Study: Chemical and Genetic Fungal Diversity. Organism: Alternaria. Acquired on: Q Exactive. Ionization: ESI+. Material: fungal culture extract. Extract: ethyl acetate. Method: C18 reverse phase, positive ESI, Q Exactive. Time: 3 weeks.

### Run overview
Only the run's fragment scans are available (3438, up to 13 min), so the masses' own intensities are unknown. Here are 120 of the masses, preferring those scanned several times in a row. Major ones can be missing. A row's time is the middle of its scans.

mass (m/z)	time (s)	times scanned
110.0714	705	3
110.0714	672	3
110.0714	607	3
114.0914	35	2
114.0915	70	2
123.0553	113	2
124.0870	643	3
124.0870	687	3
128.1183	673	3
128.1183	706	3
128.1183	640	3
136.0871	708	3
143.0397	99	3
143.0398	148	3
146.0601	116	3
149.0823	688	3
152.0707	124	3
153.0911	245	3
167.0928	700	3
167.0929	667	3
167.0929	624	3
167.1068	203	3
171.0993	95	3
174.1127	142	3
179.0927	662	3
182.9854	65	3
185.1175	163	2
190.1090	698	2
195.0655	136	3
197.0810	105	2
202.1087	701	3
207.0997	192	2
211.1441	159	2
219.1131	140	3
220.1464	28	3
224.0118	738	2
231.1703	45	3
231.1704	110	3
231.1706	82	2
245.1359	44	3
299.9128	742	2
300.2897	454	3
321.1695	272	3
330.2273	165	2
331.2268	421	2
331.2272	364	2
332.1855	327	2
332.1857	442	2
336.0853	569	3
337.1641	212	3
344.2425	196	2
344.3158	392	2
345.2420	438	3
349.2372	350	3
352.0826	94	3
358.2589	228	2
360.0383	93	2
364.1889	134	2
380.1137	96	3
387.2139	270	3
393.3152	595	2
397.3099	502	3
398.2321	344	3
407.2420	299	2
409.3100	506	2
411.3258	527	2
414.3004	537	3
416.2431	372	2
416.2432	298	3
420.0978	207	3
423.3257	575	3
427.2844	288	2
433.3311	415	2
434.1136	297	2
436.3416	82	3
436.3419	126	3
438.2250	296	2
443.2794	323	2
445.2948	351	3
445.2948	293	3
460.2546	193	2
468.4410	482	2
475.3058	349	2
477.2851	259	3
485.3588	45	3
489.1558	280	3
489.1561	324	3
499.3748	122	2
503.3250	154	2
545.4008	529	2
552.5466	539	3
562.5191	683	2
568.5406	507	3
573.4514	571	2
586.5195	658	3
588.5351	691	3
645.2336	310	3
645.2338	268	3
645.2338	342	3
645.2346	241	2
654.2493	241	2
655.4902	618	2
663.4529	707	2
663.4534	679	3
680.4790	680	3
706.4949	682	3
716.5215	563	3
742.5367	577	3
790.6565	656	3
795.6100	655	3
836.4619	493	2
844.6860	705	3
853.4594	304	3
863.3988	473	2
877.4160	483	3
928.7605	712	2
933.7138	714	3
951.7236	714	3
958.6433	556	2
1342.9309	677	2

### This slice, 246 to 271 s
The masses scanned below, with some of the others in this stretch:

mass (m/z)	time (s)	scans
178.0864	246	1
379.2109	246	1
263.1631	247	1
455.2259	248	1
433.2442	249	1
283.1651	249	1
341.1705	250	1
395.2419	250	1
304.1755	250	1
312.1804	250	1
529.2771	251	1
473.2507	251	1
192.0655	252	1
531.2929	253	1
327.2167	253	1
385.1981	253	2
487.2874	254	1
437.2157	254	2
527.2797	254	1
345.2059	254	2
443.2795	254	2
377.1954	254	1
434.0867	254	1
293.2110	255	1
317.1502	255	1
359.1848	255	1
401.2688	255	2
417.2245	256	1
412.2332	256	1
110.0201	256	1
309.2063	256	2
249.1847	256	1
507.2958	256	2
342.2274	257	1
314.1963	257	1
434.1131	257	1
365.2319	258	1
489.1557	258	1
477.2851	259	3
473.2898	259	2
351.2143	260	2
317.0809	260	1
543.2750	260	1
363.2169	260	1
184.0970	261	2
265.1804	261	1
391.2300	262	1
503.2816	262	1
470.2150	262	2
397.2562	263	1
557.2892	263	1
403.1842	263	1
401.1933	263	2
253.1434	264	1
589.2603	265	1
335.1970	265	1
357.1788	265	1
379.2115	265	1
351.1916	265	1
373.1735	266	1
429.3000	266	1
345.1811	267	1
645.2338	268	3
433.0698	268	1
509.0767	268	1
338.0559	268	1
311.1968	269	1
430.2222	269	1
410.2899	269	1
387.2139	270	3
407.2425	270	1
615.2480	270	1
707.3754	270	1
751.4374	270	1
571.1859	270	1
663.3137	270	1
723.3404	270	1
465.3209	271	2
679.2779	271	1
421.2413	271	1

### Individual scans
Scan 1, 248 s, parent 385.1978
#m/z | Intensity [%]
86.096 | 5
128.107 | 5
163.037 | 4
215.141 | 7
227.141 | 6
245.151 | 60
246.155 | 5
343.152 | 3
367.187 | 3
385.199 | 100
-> Likely formula C21H30O5 ([M+Na]+, ion C21H30NaO5+). (p = 0.81).
Structure candidates for C21H30O5 [M+Na]+, most likely first:
  Talarolutin A, CC1CC(=O)C2=C(O1)OC1(C)CCC3C(C)(C)C(O)CC(=O)C3(C)C1C2 (0.09)
  CC1CC(=O)C2=C(O1)OC1(C)CCC3(O)C(C)(C)CCC(=O)C3(C)C1C2 (0.06)
  none of these (0.85)
Peaks:
  163.037 C7H8NaO3+
  215.141 C13H20NaO+
  227.141 C14H20NaO+
  245.151 C14H22NaO2+
  343.152 C18H24NaO5+
  367.187 C21H28NaO4+
  385.199 C21H30NaO5+ precursor

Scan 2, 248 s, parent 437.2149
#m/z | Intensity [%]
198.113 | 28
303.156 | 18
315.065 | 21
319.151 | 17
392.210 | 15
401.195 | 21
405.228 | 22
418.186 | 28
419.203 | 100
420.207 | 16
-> Losses from the precursor: H2O to 419.203, 2 H2O to 401.195. Ranked ion formulas (unconfirmed): C21H34NaO8+ 0.70. The first would be C21H34O8 as [M+Na]+. Under C21H34NaO8+: assigned ions: 419.203 C21H32NaO7+, 319.151 C16H24NaO5+, 303.156 C16H24NaO4+. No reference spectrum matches.

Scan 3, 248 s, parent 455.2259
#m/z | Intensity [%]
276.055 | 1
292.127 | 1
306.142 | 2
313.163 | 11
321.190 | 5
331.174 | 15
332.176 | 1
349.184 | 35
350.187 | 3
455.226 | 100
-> Tentatively CC(C)CC1NC(=O)C(C)N(C)C(=O)CNC(=O)C(C(O)c2ccccc2)N(C)C1=O or a related isomer (C22H32N4O5, [M+Na]+). (p = 0.52).
Peaks:
  306.142 C13H21N3NaO4+
  313.163 C15H22N4NaO2+
  321.190 C14H26N4NaO3+
  331.174 C15H24N4NaO3+
  349.184 C15H26N4NaO4+
  455.226 C22H32N4NaO5+ precursor

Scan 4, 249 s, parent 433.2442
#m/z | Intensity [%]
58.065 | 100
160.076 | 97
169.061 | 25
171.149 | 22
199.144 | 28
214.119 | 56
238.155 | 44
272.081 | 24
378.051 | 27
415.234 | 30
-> Comes out with scan 3, and together they fit one molecule, C22H32N4O5, as [M+Na]+ there and [M+H]+ here. Tentatively CC(C)CC1NC(=O)C(C)N(C)C(=O)CNC(=O)C(C(O)c2ccccc2)N(C)C1=O or a related isomer (C22H32N4O5, [M+H]+). (p = 0.65). Likely class: Carboxylic acids and derivatives.
Peaks:
  58.065 C3H8N+
  160.076 C10H10NO+
  169.061 C7H9N2O3+
  171.149 C9H19N2O+
  199.144 C10H19N2O2+
  214.119 C9H16N3O3+
  238.155 C12H20N3O2+
  415.234 C22H31N4O4+

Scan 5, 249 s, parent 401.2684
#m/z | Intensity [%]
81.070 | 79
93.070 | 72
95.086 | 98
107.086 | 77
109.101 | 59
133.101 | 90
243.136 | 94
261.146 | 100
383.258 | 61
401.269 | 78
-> Composition C25H37O4+; not identified further. (p = 1.00).
Peaks:
  81.070 C6H9+
  93.070 C7H9+
  95.086 C7H11+
  107.086 C8H11+
  109.101 C8H13+
  133.101 C10H13+
  383.258 C25H35O3+
  401.269 C25H37O4+ precursor

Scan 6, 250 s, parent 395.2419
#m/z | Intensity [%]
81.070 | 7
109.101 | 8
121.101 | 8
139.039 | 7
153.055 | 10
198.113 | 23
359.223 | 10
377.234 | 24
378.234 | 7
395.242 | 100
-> Likely formula C22H34O6 ([M+H]+, ion C22H35O6+). (p = 0.73).
Peaks:
  81.070 C6H9+
  109.101 C8H13+
  139.039 C7H7O3+
  153.055 C8H9O3+
  359.223 C22H31O4+
  377.234 C22H33O5+
  395.242 C22H35O6+ precursor

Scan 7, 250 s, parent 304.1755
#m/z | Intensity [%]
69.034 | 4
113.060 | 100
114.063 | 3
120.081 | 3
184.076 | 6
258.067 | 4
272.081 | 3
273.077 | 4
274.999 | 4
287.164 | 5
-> Likely formula C14H22O6 ([M+NH4]+, ion C14H26NO6+). (p = 0.85).
Structure candidates for C14H22O6 [M+NH4]+, most likely first:
  C=C(C)C(=O)OCCOCCOCCOC(=O)C(=C)C (0.58)
  none of these (0.42)
Peaks:
  69.034 C4H5O+
  113.060 C6H9O2+

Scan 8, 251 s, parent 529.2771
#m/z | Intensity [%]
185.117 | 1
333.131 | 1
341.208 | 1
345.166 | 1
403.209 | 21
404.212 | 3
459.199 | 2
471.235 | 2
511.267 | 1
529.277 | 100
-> Likely formula C28H42O8 ([M+Na]+, ion C28H42NaO8+). (p = 0.71).
Peaks:
  185.117 C10H17O3+
  333.131 C16H22NaO6+
  341.208 C20H30NaO3+
  403.209 C21H32NaO6+
  459.199 C23H32NaO8+
  471.235 C25H36NaO7+
  511.267 C28H40NaO7+
  529.277 C28H42NaO8+ precursor

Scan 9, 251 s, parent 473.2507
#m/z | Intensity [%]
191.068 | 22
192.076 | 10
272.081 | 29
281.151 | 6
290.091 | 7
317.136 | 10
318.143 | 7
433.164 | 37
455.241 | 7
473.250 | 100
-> Likely formula C25H38O7 ([M+Na]+, ion C25H38NaO7+). (p = 0.96).
Peaks:
  191.068 C9H12NaO3+
  281.151 C17H22NaO2+
  317.136 C16H22NaO5+
  318.143 C16H23NaO5+•
  455.241 C25H36NaO6+
  473.250 C25H38NaO7+ precursor

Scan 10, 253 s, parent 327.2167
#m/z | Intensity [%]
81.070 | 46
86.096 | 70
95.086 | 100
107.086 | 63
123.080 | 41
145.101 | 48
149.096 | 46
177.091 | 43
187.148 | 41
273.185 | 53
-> Losses from the precursor: 3 H2O to 273.185. Small ions: 149.096 C10H13O+, 123.080 C8H11O+, 107.086 C8H11+, 95.086 C7H11+, 86.096 C5H12N+, 81.070 C6H9+. Possible markers: 86.096 (leucine or isoleucine immonium). Formula: undetermined. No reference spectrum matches.

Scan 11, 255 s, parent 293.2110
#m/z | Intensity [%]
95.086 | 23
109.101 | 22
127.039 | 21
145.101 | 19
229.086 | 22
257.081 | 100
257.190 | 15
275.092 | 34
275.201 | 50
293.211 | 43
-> Composition C18H29O3+; not identified further. (p = 1.00).
Peaks:
  95.086 C7H11+
  109.101 C8H13+
  127.039 C6H7O3+
  145.101 C11H13+
  257.190 C18H25O+
  275.201 C18H27O2+
  293.211 C18H29O3+ precursor

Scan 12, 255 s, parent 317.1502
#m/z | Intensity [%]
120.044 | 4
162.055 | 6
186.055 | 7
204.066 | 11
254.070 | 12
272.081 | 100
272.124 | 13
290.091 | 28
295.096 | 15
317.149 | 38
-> Likely formula C17H20N2O4 ([M+H]+, ion C17H21N2O4+).

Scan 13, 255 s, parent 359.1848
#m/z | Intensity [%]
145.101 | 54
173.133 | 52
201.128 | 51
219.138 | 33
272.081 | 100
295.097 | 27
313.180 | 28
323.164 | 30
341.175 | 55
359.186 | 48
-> Composition C21H27O5+; not identified further. (p = 1.00).
Peaks:
  145.101 C11H13+
  173.133 C13H17+
  201.128 C14H17O+
  219.138 C14H19O2+
  313.180 C20H25O3+
  323.164 C21H23O3+
  341.175 C21H25O4+
  359.186 C21H27O5+ precursor

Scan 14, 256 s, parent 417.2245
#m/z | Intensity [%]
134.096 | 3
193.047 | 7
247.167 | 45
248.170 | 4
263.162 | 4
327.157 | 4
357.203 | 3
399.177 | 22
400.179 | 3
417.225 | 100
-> Likely formula C22H34O6 ([M+Na]+, ion C22H34NaO6+). (p = 0.89). Likely class: Prenol lipids.
Structure candidates for C22H34O6 [M+Na]+, most likely first:
  Guignardone W, COC1CC(O)C2=C(CC3C(C(C)=CCC(O)C(C)(C)O)CCC3(C)O2)C1=O (0.44)
  none of these (0.56)
Peaks:
  193.047 C8H10NaO4+
  247.167 C14H24NaO2+
  263.162 C14H24NaO3+
  327.157 C18H24NaO4+
  357.203 C20H30NaO4+
  417.225 C22H34NaO6+ precursor

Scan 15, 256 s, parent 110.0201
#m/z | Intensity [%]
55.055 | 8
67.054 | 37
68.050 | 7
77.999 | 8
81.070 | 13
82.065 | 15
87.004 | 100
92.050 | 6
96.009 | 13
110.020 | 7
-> Formula: undetermined. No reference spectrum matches.

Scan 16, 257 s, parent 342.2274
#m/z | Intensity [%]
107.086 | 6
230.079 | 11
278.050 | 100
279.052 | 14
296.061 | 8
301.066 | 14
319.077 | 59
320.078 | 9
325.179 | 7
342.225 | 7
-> Composition C18H32NO5+; not identified further. This scan alone may not settle the call. Much of the strong signal is not assigned to this ion.

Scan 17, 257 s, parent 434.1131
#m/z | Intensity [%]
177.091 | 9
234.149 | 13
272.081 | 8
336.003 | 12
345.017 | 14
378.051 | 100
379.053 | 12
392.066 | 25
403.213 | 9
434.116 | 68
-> Losses from the precursor: C3H6 to 392.066, C4H8 to 378.051. Formula: undetermined. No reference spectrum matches.

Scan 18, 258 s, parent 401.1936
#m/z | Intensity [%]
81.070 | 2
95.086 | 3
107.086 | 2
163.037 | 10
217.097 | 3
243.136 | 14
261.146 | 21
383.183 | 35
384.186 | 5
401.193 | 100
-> Likely formula C21H30O6 ([M+Na]+, ion C21H30NaO6+). (p = 0.91).
Peaks:
  81.070 C6H9+
  95.086 C7H11+
  107.086 C8H11+
  163.037 C7H8NaO3+
  243.136 C14H20NaO2+
  261.146 C14H22NaO3+
  383.183 C21H28NaO5+
  401.193 C21H30NaO6+ precursor

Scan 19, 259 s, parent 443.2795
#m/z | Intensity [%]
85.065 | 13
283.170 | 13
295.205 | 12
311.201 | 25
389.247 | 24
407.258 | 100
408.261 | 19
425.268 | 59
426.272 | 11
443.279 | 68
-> Composition C27H39O5+; not identified further. (p = 1.00).
Peaks:
  85.065 C5H9O+
  283.170 C19H23O2+
  295.205 C21H27O+
  311.201 C21H27O2+
  389.247 C27H33O2+
  407.258 C27H35O3+
  425.268 C27H37O4+
  443.279 C27H39O5+ precursor

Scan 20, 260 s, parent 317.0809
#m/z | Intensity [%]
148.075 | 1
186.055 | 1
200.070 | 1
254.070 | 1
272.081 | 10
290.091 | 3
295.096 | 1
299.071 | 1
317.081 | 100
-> Best ion formula, uncertain: C20H13O4+. Another ion of the same compound would help confirm this.

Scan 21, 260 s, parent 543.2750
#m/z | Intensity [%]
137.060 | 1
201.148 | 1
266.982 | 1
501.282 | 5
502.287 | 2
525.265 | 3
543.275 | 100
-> Losses from the precursor: H2O to 525.265. Small ions: 137.060 C8H9O2+. Formula: undetermined. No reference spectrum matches.

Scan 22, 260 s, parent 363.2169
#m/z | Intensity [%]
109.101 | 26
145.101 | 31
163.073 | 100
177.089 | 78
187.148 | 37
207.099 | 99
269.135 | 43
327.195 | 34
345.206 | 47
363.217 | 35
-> Likely formula C21H30O5 ([M+H]+, ion C21H31O5+).

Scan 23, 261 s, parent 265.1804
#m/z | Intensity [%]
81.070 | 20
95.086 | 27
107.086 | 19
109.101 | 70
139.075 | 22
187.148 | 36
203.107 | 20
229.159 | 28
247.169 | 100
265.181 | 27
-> Composition C16H25O3+; not identified further. (p = 1.00).
Peaks:
  81.070 C6H9+
  95.086 C7H11+
  107.086 C8H11+
  109.101 C8H13+
  139.075 C8H11O2+
  187.148 C14H19+
  203.107 C13H15O2+
  229.159 C16H21O+
  247.169 C16H23O2+
  265.181 C16H25O3+ precursor

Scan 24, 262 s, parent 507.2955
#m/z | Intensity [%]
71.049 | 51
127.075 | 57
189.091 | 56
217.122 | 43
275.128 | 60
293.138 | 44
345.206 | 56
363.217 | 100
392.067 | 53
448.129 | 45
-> Best ion formula, uncertain: C28H43O8+. (p = 0.81).
Peaks:
  71.049 C4H7O+
  127.075 C7H11O2+
  189.091 C12H13O2+
  217.122 C14H17O2+
  275.128 C16H19O4+
  293.138 C16H21O5+
  345.206 C21H29O4+
  363.217 C21H31O5+

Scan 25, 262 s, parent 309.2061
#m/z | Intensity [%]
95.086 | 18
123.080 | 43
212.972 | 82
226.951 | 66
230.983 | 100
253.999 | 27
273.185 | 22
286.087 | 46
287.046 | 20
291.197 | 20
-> Losses from the precursor: 2 H2O to 273.185. Small ions: 123.080 C8H11O+, 95.086 C7H11+. Formula: undetermined. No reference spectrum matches.

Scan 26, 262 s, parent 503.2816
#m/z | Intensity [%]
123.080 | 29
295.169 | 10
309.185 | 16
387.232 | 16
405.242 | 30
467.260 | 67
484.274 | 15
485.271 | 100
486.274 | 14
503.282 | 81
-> Losses from the precursor: H2O to 485.271, 2 H2O to 467.260. Small ions: 123.080 C8H11O+. Formula: undetermined. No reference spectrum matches.

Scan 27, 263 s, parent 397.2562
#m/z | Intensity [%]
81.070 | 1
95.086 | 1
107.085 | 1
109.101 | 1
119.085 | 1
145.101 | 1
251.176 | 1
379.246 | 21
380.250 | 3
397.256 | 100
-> Likely formula C20H38O6 ([M+Na]+, ion C20H38NaO6+). (p = 0.87). Likely class: Prenol lipids.
Peaks:
  81.070 C6H9+
  95.086 C7H11+
  107.085 C8H11+
  109.101 C8H13+
  119.085 C9H11+
  145.101 C11H13+
  379.246 C20H36NaO5+
  397.256 C20H38NaO6+ precursor

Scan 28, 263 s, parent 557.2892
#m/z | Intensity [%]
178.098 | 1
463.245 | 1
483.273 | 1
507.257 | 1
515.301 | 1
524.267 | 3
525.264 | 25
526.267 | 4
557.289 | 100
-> Losses from the precursor: CH4O to 525.264. Ranked ion formulas (unconfirmed): C27H45N2O8S+ 0.20. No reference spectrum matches.

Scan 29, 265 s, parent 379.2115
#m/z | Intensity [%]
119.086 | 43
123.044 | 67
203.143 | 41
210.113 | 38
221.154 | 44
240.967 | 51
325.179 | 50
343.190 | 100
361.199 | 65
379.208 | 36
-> Comes out with scan 18, and together they fit one molecule, C21H30O6, as [M+Na]+ there and [M+H]+ here. So this ion is probably C21H31O6+.
Peaks:
  119.086 C9H11+
  123.044 C7H7O2+
  203.143 C14H19O+
  221.154 C14H21O2+
  325.179 C21H25O3+
  343.190 C21H27O4+
  379.208 C21H31O6+ precursor

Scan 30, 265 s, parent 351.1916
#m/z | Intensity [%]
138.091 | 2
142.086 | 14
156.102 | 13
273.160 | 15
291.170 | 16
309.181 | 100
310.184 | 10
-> Losses from the precursor: C2H2O to 309.181, C2H4O2 to 291.170. Ranked ion formulas (unconfirmed): C18H27N2O5+ 0.85. The first would be C18H26N2O5 as [M+H]+. Under C18H27N2O5+: fragment formulas: 309.181 C16H25N2O4+, 291.170 C16H23N2O3+, 273.160 C16H21N2O2+, 156.102 C8H14NO2+, 142.086 C7H12NO2+. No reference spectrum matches.

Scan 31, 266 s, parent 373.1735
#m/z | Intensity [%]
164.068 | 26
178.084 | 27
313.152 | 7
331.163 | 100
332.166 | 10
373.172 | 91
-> Best ion formula, uncertain: C18H26N2NaO5+. (p = 0.58).
Structure candidates for C18H26N2O5 [M+Na]+, most likely first:
  COC(=O)C(Cc1ccc(O)cc1)NC(=O)C(CC(C)C)NC(C)=O (0.06)
  COc1ccc(N(CCC(=O)NCC2CCCO2)C(C)=O)c(OC)c1 (0.05)
  COc1ccc(N(CCNC(=O)C2CCOCC2)C(C)=O)c(OC)c1 (0.04)
  none of these (0.85)
Peaks:
  164.068 C7H11NNaO2+
  178.084 C8H13NNaO2+
  313.152 C16H22N2NaO3+
  331.163 C16H24N2NaO4+
  373.172 C18H26N2NaO5+ precursor

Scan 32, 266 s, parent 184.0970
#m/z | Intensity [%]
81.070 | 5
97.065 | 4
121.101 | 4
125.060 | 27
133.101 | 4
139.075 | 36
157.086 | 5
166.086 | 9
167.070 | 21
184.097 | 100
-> Likely formula C9H13NO3 ([M+H]+, ion C9H14NO3+). (p = 0.91).
Structure candidates for C9H13NO3 [M+H]+, most likely first:
  3-Aipta, CC(=O)C1=C(O)C(C(C)C)NC1=O (0.15)
  none of these (0.85)
Peaks:
  81.070 C6H9+
  97.065 C6H9O+
  125.060 C7H9O2+
  139.075 C8H11O2+
  157.086 C8H13O3+
  166.086 C9H12NO2+
  167.070 C9H11O3+
  184.097 C9H14NO3+ precursor

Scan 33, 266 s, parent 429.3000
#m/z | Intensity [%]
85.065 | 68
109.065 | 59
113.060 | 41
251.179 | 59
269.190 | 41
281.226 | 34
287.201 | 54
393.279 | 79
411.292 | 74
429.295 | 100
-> Losses from the precursor: 2 H2O to 393.279. Small ions: 113.060 C6H9O2+, 109.065 C7H9O+, 85.065 C5H9O+. Formula: undetermined. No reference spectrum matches.

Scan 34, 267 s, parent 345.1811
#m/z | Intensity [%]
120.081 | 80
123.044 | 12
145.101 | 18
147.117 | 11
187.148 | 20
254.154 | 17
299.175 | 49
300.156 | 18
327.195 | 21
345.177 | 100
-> Losses from the precursor: CH2O2 to 299.175. Ranked ion formulas (unconfirmed): C19H25N2O4+ 0.85. The first would be C19H24N2O4 as [M+H]+. Under C19H25N2O4+: assigned ions: 299.175 C18H23N2O2+, 254.154 C17H20NO+, 187.148 C14H19+, 147.117 C11H15+, 145.101 C11H13+, 123.044 C7H7O2+, 120.081 C8H10N+. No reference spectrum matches.

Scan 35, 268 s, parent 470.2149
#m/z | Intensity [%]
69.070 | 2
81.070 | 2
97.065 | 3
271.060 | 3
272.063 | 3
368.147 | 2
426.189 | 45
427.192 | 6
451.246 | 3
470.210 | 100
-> Small ions: 97.065 C6H9O+, 69.070 C5H9+. Ranked ion formulas (unconfirmed): C24H33NNaO7+ 0.40. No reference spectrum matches.

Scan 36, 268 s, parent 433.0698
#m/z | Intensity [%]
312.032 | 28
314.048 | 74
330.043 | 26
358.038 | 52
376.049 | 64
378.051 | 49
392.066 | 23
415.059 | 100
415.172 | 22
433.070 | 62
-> Reads as iron adduct ion (FeC18H21N2O7+). (p = 0.57)

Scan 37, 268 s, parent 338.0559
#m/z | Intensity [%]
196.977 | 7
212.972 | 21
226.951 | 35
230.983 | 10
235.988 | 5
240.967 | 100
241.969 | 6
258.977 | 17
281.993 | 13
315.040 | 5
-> Likely inorganic or metal-containing ion. (p = 0.80)

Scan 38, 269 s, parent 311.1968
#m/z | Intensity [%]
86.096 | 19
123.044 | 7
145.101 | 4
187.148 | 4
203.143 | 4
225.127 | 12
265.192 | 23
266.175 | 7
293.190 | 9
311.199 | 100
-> Best ion formula, uncertain: C16H27N2O4+. (p = 0.82).
Peaks:
  86.096 C5H12N+
  123.044 C7H7O2+
  145.101 C11H13+
  187.148 C14H19+
  203.143 C14H19O+
  265.192 C15H25N2O2+
  266.175 C15H24NO3+
  311.199 C16H27N2O4+ precursor

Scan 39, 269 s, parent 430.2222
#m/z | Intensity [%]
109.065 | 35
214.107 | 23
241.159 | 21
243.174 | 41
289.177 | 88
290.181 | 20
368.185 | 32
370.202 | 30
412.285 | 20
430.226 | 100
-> Losses from the precursor: C2H4O2 to 370.202. Small ions: 109.065 C7H9O+. Formula: undetermined. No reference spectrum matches.

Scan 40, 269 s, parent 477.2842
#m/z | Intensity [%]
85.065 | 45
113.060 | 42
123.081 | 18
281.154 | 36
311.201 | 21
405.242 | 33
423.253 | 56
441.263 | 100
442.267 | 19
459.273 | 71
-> Likely formula C27H40O7 ([M+H]+, ion C27H41O7+). (p = 0.77).
Peaks:
  85.065 C5H9O+
  113.060 C6H9O2+
  123.081 C8H11O+
  311.201 C21H27O2+
  405.242 C27H33O3+
  423.253 C27H35O4+
  441.263 C27H37O5+
  459.273 C27H39O6+

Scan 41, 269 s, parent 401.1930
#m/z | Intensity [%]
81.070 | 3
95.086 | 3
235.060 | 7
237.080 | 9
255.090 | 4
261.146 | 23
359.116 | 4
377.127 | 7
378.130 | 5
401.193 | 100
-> Likely formula C21H30O6 ([M+Na]+, ion C21H30NaO6+). This scan alone may not settle the call. (p = 0.91).
Peaks:
  81.070 C6H9+
  95.086 C7H11+
  235.060 C12H11O5+
  261.146 C14H22NaO3+
  401.193 C21H30NaO6+ precursor

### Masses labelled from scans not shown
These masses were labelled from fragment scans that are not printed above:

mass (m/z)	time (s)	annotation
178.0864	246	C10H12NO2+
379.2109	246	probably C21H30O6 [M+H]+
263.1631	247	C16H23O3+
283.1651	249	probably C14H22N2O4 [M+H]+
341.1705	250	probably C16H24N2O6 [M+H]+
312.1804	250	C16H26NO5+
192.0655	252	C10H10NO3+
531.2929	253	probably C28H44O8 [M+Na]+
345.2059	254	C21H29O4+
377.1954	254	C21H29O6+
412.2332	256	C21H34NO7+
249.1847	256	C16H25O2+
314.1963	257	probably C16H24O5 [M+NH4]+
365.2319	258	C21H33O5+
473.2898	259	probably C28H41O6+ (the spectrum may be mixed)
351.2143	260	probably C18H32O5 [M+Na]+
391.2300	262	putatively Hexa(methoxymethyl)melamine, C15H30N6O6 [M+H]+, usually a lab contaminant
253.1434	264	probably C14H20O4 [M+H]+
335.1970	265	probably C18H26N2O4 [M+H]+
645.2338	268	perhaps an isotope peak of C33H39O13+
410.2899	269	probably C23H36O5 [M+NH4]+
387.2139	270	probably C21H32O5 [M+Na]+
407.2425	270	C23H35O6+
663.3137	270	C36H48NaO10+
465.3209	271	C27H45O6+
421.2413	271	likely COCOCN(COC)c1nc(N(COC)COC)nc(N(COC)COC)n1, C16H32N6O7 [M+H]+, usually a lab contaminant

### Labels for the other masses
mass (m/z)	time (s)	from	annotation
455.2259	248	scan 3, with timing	probably [M+Na]+ of the molecule that gives 433.2442 (C22H32N4O5)
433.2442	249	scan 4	tentatively CC(C)CC1NC(=O)C(C)N(C)C(=O)CNC(=O)C(C(O)c2ccccc2)N(C)C1=O or an isomer, C22H32N4O5 [M+H]+
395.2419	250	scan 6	probably C22H34O6 [M+H]+
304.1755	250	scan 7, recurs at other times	probably C14H22O6 [M+NH4]+ (perhaps background, or a peak's tail)
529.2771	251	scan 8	probably C28H42O8 [M+Na]+
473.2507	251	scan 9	probably C25H38O7 [M+Na]+
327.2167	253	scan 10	not assigned
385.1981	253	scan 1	probably C21H30O5 [M+Na]+
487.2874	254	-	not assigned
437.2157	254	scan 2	not assigned
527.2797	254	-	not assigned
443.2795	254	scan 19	C27H39O5+
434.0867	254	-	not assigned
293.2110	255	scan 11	C18H29O3+
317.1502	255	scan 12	probably C17H20N2O4 [M+H]+
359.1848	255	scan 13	C21H27O5+
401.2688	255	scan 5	C25H37O4+
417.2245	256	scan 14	probably C22H34O6 [M+Na]+
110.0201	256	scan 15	not assigned
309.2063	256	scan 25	not assigned
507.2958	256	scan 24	tentatively C28H43O8+
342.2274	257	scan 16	probably C18H32NO5+ (the spectrum may be mixed)
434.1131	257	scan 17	not assigned
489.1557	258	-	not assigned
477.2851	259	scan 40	probably C27H40O7 [M+H]+
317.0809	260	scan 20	tentatively C20H13O4+
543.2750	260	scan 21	not assigned
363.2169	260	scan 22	probably C21H30O5 [M+H]+
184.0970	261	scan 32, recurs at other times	probably C9H13NO3 [M+H]+ (perhaps background, or a peak's tail)
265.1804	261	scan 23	C16H25O3+
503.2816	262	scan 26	not assigned
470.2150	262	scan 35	not assigned
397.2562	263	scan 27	probably C20H38O6 [M+Na]+
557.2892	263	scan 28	not assigned
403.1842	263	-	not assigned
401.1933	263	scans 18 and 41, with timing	probably [M+Na]+ of the molecule that gives 379.2115 (C21H30O6)
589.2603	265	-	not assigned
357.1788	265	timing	probably [M+Na]+ of the molecule that gives 335.1970 (C18H26N2O4)
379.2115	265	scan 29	probably C21H30O6 [M+H]+
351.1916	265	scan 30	not assigned
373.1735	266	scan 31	tentatively C18H26N2NaO5+
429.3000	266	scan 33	not assigned
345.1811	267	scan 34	not assigned
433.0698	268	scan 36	probably an iron adduct ion
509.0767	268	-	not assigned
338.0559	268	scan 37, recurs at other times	probably an inorganic or metal-containing ion (perhaps background, or a peak's tail)
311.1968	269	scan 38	tentatively C16H27N2O4+
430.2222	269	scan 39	not assigned
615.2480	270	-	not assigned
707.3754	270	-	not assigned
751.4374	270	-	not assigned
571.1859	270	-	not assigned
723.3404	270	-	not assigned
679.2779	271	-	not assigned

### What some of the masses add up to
- At 249 s, 2 masses probably come from one molecule, tentatively CC(C)CC1NC(=O)C(C)N(C)C(=O)CNC(=O)C(C(O)c2ccccc2)N(C)C1=O or an isomer (C22H32N4O5): 433.2442 [M+H]+ and 455.2259 [M+Na]+.
- At 265 s, 2 masses probably come from one molecule, C18H26N2O4: 335.1970 [M+H]+ and 357.1788 [M+Na]+.
- At 265 s, 2 masses probably come from one molecule, C21H30O6: 379.2115 [M+H]+ and 401.1933 [M+Na]+.